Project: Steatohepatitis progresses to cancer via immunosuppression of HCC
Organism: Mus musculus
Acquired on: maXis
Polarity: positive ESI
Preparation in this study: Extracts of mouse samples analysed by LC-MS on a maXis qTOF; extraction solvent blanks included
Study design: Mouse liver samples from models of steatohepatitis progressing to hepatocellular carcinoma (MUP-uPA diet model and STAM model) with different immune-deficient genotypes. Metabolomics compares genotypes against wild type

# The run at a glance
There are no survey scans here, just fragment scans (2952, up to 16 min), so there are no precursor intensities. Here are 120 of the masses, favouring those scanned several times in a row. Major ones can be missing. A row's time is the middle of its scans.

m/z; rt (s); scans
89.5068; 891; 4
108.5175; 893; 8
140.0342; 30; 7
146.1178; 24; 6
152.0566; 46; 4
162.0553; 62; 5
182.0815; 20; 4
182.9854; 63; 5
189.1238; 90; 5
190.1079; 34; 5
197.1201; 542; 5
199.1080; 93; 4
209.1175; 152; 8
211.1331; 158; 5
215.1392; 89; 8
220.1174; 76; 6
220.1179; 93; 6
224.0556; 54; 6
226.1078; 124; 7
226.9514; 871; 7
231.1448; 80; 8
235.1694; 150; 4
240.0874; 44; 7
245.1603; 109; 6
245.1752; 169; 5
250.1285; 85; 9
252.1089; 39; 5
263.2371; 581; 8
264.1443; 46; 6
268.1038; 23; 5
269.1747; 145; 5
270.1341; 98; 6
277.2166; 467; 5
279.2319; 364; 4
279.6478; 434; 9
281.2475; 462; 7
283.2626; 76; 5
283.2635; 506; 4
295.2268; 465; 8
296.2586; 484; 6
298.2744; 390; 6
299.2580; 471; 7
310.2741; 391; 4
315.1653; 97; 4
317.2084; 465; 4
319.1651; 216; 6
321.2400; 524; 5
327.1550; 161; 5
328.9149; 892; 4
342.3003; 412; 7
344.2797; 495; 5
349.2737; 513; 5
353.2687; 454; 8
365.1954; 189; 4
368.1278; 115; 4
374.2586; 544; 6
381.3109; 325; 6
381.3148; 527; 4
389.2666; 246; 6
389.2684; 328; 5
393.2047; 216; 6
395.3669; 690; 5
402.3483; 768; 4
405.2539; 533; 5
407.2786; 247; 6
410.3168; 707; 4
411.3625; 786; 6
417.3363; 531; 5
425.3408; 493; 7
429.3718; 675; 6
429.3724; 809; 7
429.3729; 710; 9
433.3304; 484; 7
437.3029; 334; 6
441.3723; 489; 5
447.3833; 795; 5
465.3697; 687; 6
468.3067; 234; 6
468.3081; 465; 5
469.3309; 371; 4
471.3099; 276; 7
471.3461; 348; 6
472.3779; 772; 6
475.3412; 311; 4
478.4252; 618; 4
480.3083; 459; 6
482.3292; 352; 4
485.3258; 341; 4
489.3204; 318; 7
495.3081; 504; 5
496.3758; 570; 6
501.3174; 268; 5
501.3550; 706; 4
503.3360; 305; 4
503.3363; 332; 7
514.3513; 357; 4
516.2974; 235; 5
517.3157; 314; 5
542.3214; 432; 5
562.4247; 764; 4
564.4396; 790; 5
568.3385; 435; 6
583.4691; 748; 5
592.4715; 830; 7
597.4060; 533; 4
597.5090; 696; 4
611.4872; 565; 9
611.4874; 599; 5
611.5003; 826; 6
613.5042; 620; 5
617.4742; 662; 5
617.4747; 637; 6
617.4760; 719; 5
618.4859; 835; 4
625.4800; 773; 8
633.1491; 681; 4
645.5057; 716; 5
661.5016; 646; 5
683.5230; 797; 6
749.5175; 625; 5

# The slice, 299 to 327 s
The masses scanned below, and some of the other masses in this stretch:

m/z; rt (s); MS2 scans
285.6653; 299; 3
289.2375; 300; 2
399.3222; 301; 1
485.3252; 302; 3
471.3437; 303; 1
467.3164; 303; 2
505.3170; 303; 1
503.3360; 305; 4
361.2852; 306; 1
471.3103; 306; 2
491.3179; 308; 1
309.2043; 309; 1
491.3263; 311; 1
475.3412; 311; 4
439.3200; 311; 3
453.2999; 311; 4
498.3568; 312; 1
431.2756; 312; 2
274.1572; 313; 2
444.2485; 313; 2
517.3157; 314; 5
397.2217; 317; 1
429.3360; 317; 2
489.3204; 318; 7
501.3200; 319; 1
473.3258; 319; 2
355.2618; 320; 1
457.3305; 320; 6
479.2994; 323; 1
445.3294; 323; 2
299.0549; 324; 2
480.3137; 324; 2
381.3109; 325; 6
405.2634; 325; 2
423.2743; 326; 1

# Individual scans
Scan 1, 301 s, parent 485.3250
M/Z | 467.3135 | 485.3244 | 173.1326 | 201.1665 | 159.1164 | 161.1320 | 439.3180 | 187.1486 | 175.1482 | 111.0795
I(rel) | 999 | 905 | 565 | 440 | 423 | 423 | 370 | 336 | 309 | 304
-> Likely formula C30H44O5 ([M+H]+, ion C30H45O5+). (p = 0.79).
Peak assignments:
- m/z 485.3244 precursor
- m/z 467.3135 C30H43O4+ (H2O lost)
- m/z 187.1486 C14H19+
- m/z 175.1482 C13H19+
- m/z 173.1326 C13H17+
- m/z 161.1320 C12H17+
- m/z 159.1164 C12H15+
- m/z 111.0795 C7H11O+

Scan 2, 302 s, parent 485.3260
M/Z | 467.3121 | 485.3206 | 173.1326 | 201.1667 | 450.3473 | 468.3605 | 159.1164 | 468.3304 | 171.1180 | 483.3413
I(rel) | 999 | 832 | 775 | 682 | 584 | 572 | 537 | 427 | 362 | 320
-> Small ions: 173.1326 C13H17+, 159.1164 C12H15+. No formula scored well. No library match.

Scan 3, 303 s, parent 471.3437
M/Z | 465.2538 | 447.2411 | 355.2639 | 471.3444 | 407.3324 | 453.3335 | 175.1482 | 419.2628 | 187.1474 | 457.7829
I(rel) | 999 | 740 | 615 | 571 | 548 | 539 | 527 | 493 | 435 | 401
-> Neutral losses: H2O to 453.3335. No formula scored well. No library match.

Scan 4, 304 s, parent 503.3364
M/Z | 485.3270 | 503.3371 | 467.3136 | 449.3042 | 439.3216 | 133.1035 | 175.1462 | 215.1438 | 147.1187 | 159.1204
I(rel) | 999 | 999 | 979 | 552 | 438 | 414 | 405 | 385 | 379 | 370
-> Composition C30H47O6+; not identified further.

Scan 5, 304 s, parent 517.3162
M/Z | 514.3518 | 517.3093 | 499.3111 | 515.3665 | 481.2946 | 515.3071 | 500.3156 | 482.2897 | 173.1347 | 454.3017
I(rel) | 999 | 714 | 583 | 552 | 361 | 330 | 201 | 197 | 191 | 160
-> Neutral losses: 2 H2O to 481.2946. No formula scored well. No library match.

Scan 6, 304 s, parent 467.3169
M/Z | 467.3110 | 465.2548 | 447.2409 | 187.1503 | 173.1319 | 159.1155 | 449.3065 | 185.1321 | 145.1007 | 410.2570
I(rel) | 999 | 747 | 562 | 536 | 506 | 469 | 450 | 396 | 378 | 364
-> Neutral losses: H2O to 449.3065. Small ions: 173.1319 C13H17+, 145.1007 C11H13+. No formula scored well. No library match.

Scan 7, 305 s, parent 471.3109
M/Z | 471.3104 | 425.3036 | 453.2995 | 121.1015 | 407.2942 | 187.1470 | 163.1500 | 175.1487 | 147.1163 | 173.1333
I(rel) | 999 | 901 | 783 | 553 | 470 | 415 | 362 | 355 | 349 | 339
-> Likely formula C29H42O5 ([M+H]+, ion C29H43O5+). (p = 0.75).
Peak assignments:
- m/z 471.3104 precursor
- m/z 453.2995 C29H41O4+ (H2O lost)
- m/z 425.3036 C28H41O3+ (CH2O2 lost)
- m/z 407.2942 C28H39O2+ (CH2O2 + H2O lost)
- m/z 187.1470 C14H19+
- m/z 175.1487 C13H19+
- m/z 147.1163 C11H15+
- m/z 121.1015 C9H13+

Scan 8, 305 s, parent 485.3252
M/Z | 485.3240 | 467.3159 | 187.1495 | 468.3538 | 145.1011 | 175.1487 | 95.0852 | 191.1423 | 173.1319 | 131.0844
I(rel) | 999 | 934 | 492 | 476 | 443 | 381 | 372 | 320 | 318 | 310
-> Composition C30H45O5+; not identified further.

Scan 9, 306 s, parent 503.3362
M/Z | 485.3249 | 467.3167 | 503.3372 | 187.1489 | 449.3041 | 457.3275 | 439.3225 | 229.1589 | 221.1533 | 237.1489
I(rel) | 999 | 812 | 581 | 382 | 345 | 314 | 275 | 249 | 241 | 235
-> Likely formula C30H46O6 ([M+H]+, ion C30H47O6+). (p = 0.74).
Peak assignments:
- m/z 503.3372 precursor
- m/z 485.3249 C30H45O5+ (H2O lost)
- m/z 467.3167 C30H43O4+ (2 H2O lost)
- m/z 449.3041 C30H41O3+ (3 H2O lost)
- m/z 237.1489 C14H21O3+
- m/z 229.1589 C16H21O+
- m/z 221.1533 C14H21O2+
- m/z 187.1489 C14H19+

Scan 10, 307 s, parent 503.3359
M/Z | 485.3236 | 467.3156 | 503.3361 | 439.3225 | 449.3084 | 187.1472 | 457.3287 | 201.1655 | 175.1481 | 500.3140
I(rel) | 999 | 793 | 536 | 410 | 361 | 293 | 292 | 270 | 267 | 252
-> Likely formula C30H46O6 ([M+H]+, ion C30H47O6+). (p = 0.86). Class: Prenol lipids.
Peak assignments:
- m/z 503.3361 precursor
- m/z 485.3236 C30H45O5+ (H2O lost)
- m/z 467.3156 C30H43O4+ (2 H2O lost)
- m/z 457.3287 C29H45O4+ (CH2O2 lost)
- m/z 187.1472 C14H19+
- m/z 175.1481 C13H19+

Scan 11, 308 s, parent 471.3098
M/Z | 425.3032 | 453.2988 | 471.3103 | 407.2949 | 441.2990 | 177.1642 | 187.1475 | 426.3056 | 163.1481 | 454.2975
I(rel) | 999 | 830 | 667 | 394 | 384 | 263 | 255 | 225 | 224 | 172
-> Composition C29H43O5+; not identified further. (p = 1.00).
Peak assignments:
- m/z 471.3103 precursor
- m/z 453.2988 C29H41O4+ (H2O lost)
- m/z 441.2990 C28H41O4+ (CH2O lost)
- m/z 425.3032 C28H41O3+ (CH2O2 lost)
- m/z 407.2949 C28H39O2+ (CH2O2 + H2O lost)
- m/z 187.1475 C14H19+
- m/z 177.1642 C13H21+
- m/z 163.1481 C12H19+

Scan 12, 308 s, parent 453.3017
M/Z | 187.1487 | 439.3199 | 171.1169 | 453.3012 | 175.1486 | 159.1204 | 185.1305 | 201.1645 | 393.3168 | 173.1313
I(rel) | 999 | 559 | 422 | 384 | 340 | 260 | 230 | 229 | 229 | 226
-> Ion formula probably C29H41O4+. A better scan would help confirm this. (p = 0.79).
Peak assignments:
- m/z 453.3012 precursor
- m/z 201.1645 C15H21+
- m/z 187.1487 C14H19+
- m/z 175.1486 C13H19+
- m/z 173.1313 C13H17+
- m/z 171.1169 C13H15+

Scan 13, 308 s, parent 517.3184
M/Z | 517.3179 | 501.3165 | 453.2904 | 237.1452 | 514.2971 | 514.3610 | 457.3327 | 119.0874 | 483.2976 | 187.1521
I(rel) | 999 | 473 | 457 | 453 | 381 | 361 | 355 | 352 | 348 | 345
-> Ion formula probably C30H45O7+. A better scan would help confirm this.

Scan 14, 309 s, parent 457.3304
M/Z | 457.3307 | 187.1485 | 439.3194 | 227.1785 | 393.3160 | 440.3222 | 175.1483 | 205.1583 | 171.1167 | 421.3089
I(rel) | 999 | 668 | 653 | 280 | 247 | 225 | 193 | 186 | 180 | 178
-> Composition C29H45O4+; not identified further. (p = 1.00).
Peak assignments:
- m/z 457.3307 precursor
- m/z 439.3194 C29H43O3+ (H2O lost)
- m/z 421.3089 C29H41O2+ (2 H2O lost)
- m/z 393.3160 C28H41O+ (CH2O2 + H2O lost)
- m/z 227.1785 C17H23+
- m/z 205.1583 C14H21O+
- m/z 187.1485 C14H19+
- m/z 175.1483 C13H19+
- m/z 171.1167 C13H15+

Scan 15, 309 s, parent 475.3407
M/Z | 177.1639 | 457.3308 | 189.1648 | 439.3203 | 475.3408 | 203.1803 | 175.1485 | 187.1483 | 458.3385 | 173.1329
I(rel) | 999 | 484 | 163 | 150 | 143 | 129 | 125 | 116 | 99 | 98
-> Likely formula C29H46O5 ([M+H]+, ion C29H47O5+). (p = 0.92).
Peak assignments:
- m/z 457.3308 C29H45O4+ (H2O lost)
- m/z 439.3203 C29H43O3+ (2 H2O lost)
- m/z 187.1483 C14H19+
- m/z 177.1639 C13H21+
- m/z 175.1485 C13H19+
- m/z 173.1329 C13H17+

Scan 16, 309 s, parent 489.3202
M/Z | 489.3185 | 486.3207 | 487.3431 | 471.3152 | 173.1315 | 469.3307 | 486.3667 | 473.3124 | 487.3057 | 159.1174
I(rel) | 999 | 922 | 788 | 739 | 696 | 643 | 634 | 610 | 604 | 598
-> Composition C29H45O6+; not identified further. A better scan would help confirm this.

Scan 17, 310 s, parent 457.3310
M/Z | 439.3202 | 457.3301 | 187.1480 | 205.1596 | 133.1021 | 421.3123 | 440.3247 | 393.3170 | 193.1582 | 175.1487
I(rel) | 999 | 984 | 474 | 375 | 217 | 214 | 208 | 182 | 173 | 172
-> Likely formula C29H44O4 ([M+H]+, ion C29H45O4+). (p = 0.81).
Structure candidates for C29H44O4 [M+H]+, most likely first:
- 30-Norhederagenin, C=C1CCC2(C(=O)O)CCC3(C)C(=CCC4C5(C)CCC(O)C(C)(CO)C5CCC43C)C2C1 (17%)
- other (83%)
Peak assignments:
- m/z 457.3301 precursor
- m/z 439.3202 C29H43O3+ (H2O lost)
- m/z 193.1582 C13H21O+
- m/z 187.1480 C14H19+
- m/z 175.1487 C13H19+

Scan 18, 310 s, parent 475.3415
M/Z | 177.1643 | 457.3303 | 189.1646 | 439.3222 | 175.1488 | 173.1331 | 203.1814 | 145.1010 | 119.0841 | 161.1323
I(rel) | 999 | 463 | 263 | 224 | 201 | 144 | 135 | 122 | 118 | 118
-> Likely formula C29H46O5 ([M+H]+, ion C29H47O5+). (p = 0.93).
Peak assignments:
- m/z 457.3303 C29H45O4+ (H2O lost)
- m/z 439.3222 C29H43O3+ (2 H2O lost)
- m/z 177.1643 C13H21+
- m/z 175.1488 C13H19+
- m/z 173.1331 C13H17+
- m/z 161.1323 C12H17+
- m/z 145.1010 C11H13+

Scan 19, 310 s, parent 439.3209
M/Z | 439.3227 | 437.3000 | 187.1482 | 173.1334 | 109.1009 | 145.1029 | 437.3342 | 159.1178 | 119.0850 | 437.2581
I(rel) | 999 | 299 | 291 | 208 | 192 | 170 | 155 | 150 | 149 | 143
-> Ion formula probably C29H43O3+.

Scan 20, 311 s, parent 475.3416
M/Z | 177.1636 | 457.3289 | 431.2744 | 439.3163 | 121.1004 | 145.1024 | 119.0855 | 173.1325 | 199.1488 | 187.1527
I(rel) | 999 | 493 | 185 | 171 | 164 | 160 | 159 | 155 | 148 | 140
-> Composition C29H47O5+; not identified further. (p = 1.00).
Peak assignments:
- m/z 457.3289 C29H45O4+ (H2O lost)
- m/z 199.1488 C15H19+
- m/z 177.1636 C13H21+
- m/z 173.1325 C13H17+
- m/z 121.1004 C9H13+
- m/z 119.0855 C9H11+

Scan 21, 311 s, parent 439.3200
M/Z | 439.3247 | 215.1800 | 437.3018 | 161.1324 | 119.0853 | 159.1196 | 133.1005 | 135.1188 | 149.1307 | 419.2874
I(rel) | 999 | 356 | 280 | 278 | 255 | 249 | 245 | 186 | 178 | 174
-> Small ions: 161.1324 C12H17+, 133.1005 C10H13+, 119.0853 C9H11+. No formula scored well. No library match.

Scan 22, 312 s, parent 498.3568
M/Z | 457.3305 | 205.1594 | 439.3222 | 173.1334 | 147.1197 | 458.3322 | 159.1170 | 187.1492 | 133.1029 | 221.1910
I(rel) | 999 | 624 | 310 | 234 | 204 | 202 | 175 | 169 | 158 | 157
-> Ion formula probably C31H48NO4+. Another ion of the same compound would help confirm this. (p = 0.70).
Peak assignments:
- m/z 457.3305 C29H45O4+ (C2H3N lost)
- m/z 439.3222 C29H43O3+ (C2H5NO lost)
- m/z 205.1594 C14H21O+
- m/z 159.1170 C12H15+

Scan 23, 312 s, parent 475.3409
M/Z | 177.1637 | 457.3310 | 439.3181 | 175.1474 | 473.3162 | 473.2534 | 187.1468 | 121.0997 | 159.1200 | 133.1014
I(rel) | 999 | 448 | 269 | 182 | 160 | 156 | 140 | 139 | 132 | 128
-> Likely formula C29H46O5 ([M+H]+, ion C29H47O5+). (p = 0.90).
Peak assignments:
- m/z 457.3310 C29H45O4+ (H2O lost)
- m/z 177.1637 C13H21+
- m/z 175.1474 C13H19+
- m/z 133.1014 C10H13+

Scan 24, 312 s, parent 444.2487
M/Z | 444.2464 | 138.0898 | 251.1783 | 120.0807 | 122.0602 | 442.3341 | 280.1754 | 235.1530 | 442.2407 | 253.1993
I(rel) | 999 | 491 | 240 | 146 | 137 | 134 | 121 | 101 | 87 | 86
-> Small ions: 122.0602 C7H8NO+, 120.0807 C8H10N+. No formula scored well. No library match.

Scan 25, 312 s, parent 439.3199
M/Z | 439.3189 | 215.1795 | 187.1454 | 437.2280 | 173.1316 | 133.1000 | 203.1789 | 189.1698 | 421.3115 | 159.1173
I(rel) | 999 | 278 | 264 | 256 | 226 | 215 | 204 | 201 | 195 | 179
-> Ion formula probably C29H43O3+.

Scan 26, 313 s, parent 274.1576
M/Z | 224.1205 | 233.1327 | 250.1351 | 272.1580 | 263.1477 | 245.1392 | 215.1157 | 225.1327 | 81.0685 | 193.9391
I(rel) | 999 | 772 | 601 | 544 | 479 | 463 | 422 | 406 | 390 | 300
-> No formula scored well. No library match.

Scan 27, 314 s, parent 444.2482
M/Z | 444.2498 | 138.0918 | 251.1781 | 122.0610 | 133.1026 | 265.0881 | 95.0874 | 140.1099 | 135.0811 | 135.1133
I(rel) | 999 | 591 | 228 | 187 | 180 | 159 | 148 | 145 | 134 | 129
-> Small ions: 138.0918 C8H12NO+, 135.0811 C9H11O+. No formula scored well. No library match.

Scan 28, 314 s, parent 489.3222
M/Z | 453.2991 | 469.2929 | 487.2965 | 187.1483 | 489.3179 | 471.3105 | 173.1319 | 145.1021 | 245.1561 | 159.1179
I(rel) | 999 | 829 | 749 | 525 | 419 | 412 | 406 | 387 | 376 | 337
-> Composition C29H45O6+; not identified further.

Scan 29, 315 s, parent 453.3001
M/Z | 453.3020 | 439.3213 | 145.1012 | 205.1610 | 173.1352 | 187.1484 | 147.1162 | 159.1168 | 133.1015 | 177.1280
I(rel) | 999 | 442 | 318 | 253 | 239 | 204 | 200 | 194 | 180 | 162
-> Ion formula probably C29H41O4+.

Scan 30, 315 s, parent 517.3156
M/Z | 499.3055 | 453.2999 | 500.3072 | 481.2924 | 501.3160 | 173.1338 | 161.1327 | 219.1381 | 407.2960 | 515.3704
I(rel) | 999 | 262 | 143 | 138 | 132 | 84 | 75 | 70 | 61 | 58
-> Likely formula C30H44O7 ([M+H]+, ion C30H45O7+). (p = 0.96).
Peak assignments:
- m/z 499.3055 C30H43O6+ (H2O lost)
- m/z 481.2924 C30H41O5+ (2 H2O lost)
- m/z 453.2999 C29H41O4+ (CH2O2 + H2O lost)
- m/z 407.2960 C28H39O2+
- m/z 219.1381 C14H19O2+
- m/z 161.1327 C12H17+

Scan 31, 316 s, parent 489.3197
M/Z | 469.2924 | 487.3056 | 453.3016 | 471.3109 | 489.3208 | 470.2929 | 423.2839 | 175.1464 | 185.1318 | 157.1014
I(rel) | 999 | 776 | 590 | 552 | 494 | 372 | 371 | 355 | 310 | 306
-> Ion formula probably C29H45O6+.

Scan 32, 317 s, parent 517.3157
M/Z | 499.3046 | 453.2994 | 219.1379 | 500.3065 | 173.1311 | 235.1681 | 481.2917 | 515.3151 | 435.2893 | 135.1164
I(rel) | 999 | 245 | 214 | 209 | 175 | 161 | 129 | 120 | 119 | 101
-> Likely formula C30H44O7 ([M+H]+, ion C30H45O7+). (p = 0.95).
Peak assignments:
- m/z 499.3046 C30H43O6+ (H2O lost)
- m/z 453.2994 C29H41O4+ (CH2O2 + H2O lost)
- m/z 435.2893 C29H39O3+
- m/z 235.1681 C15H23O2+
- m/z 219.1379 C14H19O2+
- m/z 135.1164 C10H15+

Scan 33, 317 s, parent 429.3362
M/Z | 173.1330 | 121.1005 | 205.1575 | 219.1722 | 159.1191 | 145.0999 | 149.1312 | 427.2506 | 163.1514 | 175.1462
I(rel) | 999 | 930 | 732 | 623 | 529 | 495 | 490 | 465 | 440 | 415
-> Small ions: 173.1330 C13H17+, 121.1005 C9H13+. Tentative formulas, best first: C28H45O3+ 0.34. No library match.

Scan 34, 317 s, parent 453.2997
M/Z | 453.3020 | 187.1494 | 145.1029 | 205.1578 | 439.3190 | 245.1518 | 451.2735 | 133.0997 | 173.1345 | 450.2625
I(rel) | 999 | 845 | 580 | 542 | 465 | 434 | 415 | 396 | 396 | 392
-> No formula scored well. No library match.

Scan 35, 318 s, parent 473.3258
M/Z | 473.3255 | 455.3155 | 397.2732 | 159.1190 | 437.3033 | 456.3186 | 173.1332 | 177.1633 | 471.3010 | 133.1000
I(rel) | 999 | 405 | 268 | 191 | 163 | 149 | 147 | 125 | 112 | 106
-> Composition C29H45O5+; not identified further. (p = 1.00).
Peak assignments:
- m/z 473.3255 precursor
- m/z 455.3155 C29H43O4+ (H2O lost)
- m/z 437.3033 C29H41O3+ (2 H2O lost)
- m/z 397.2732 C26H37O3+ (C3H8O2 lost)
- m/z 177.1633 C13H21+
- m/z 173.1332 C13H17+

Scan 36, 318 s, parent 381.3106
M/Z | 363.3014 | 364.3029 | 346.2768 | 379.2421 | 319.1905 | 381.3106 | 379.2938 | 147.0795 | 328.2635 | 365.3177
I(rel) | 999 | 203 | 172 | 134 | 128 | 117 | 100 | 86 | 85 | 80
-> Ion formula probably C22H41N2O3+. (p = 0.82).
Peak assignments:
- m/z 381.3106 precursor
- m/z 363.3014 C22H39N2O2+ (H2O lost)
- m/z 328.2635 C22H34NO+ (2 H2O + NH3 lost)
- m/z 147.0795 C10H11O+

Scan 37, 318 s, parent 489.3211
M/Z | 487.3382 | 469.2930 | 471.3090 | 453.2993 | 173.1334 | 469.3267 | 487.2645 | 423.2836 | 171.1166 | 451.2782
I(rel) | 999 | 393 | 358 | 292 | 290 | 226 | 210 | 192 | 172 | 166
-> Ion formula probably C29H45O6+.

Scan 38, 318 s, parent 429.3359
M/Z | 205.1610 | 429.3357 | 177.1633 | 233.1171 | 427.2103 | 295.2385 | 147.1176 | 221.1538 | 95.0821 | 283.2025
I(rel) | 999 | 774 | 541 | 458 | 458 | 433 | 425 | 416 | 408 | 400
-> Ion formula probably C28H45O3+. Much of the strong signal is not assigned to this ion.

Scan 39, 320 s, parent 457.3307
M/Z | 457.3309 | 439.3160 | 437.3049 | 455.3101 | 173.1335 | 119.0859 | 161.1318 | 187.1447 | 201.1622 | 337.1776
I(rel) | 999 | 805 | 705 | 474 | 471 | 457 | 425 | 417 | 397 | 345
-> Ion formula probably C29H45O4+.

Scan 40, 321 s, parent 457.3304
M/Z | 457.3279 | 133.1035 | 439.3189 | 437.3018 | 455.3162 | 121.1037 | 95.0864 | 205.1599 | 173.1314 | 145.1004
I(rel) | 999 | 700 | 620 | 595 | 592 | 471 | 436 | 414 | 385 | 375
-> Neutral losses: H2O to 439.3189. Small ions: 145.1004 C11H13+. No formula scored well. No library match.

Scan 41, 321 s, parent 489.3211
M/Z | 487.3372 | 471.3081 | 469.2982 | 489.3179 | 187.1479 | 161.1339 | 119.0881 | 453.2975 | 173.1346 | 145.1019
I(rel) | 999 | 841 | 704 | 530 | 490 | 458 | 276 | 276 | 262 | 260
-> Ion formula probably C29H45O6+.

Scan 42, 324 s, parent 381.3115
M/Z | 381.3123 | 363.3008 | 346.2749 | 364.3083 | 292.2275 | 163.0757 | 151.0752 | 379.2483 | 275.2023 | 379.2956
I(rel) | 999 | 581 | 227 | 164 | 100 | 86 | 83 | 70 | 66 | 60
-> Ion formula probably C22H41N2O3+. (p = 0.82).
Peak assignments:
- m/z 381.3123 precursor
- m/z 364.3083 C22H40N2O2+•
- m/z 363.3008 C22H39N2O2+ (H2O lost)
- m/z 346.2749 C22H36NO2+ (H2O + NH3 lost)
- m/z 292.2275 C18H30NO2+ (C4H11NO lost)
- m/z 163.0757 C10H11O2+
- m/z 151.0752 C9H11O2+

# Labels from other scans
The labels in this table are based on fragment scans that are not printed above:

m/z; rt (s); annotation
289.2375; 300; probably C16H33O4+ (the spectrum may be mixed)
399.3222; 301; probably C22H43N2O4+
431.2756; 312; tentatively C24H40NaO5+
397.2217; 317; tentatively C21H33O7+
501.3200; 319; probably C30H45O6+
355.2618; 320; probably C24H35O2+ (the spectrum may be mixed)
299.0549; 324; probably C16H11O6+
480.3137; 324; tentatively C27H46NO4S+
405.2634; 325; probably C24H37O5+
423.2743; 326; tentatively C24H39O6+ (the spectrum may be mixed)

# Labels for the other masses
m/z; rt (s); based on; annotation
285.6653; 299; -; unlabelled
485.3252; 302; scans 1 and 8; probably C30H44O5 [M+H]+
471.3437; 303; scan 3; unlabelled
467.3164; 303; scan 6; unlabelled
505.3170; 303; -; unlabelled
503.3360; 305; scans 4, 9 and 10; probably C30H46O6 [M+H]+
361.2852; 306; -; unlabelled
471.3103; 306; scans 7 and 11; probably C29H42O5 [M+H]+
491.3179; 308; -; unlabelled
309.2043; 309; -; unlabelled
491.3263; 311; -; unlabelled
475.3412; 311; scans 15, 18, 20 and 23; probably C29H46O5 [M+H]+
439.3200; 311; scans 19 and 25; tentatively C29H43O3+
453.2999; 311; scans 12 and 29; tentatively C29H41O4+
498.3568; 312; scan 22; tentatively C31H48NO4+
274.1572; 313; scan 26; unlabelled
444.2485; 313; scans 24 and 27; unlabelled
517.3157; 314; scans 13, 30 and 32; probably C30H44O7 [M+H]+
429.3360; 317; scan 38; tentatively C28H45O3+ (the spectrum may be mixed)
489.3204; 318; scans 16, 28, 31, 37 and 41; probably C29H45O6+
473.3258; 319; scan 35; C29H45O5+
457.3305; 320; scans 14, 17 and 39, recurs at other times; probably C29H44O4 [M+H]+ (perhaps background, or a peak's tail)
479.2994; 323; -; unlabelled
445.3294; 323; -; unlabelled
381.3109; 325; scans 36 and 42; tentatively C22H41N2O3+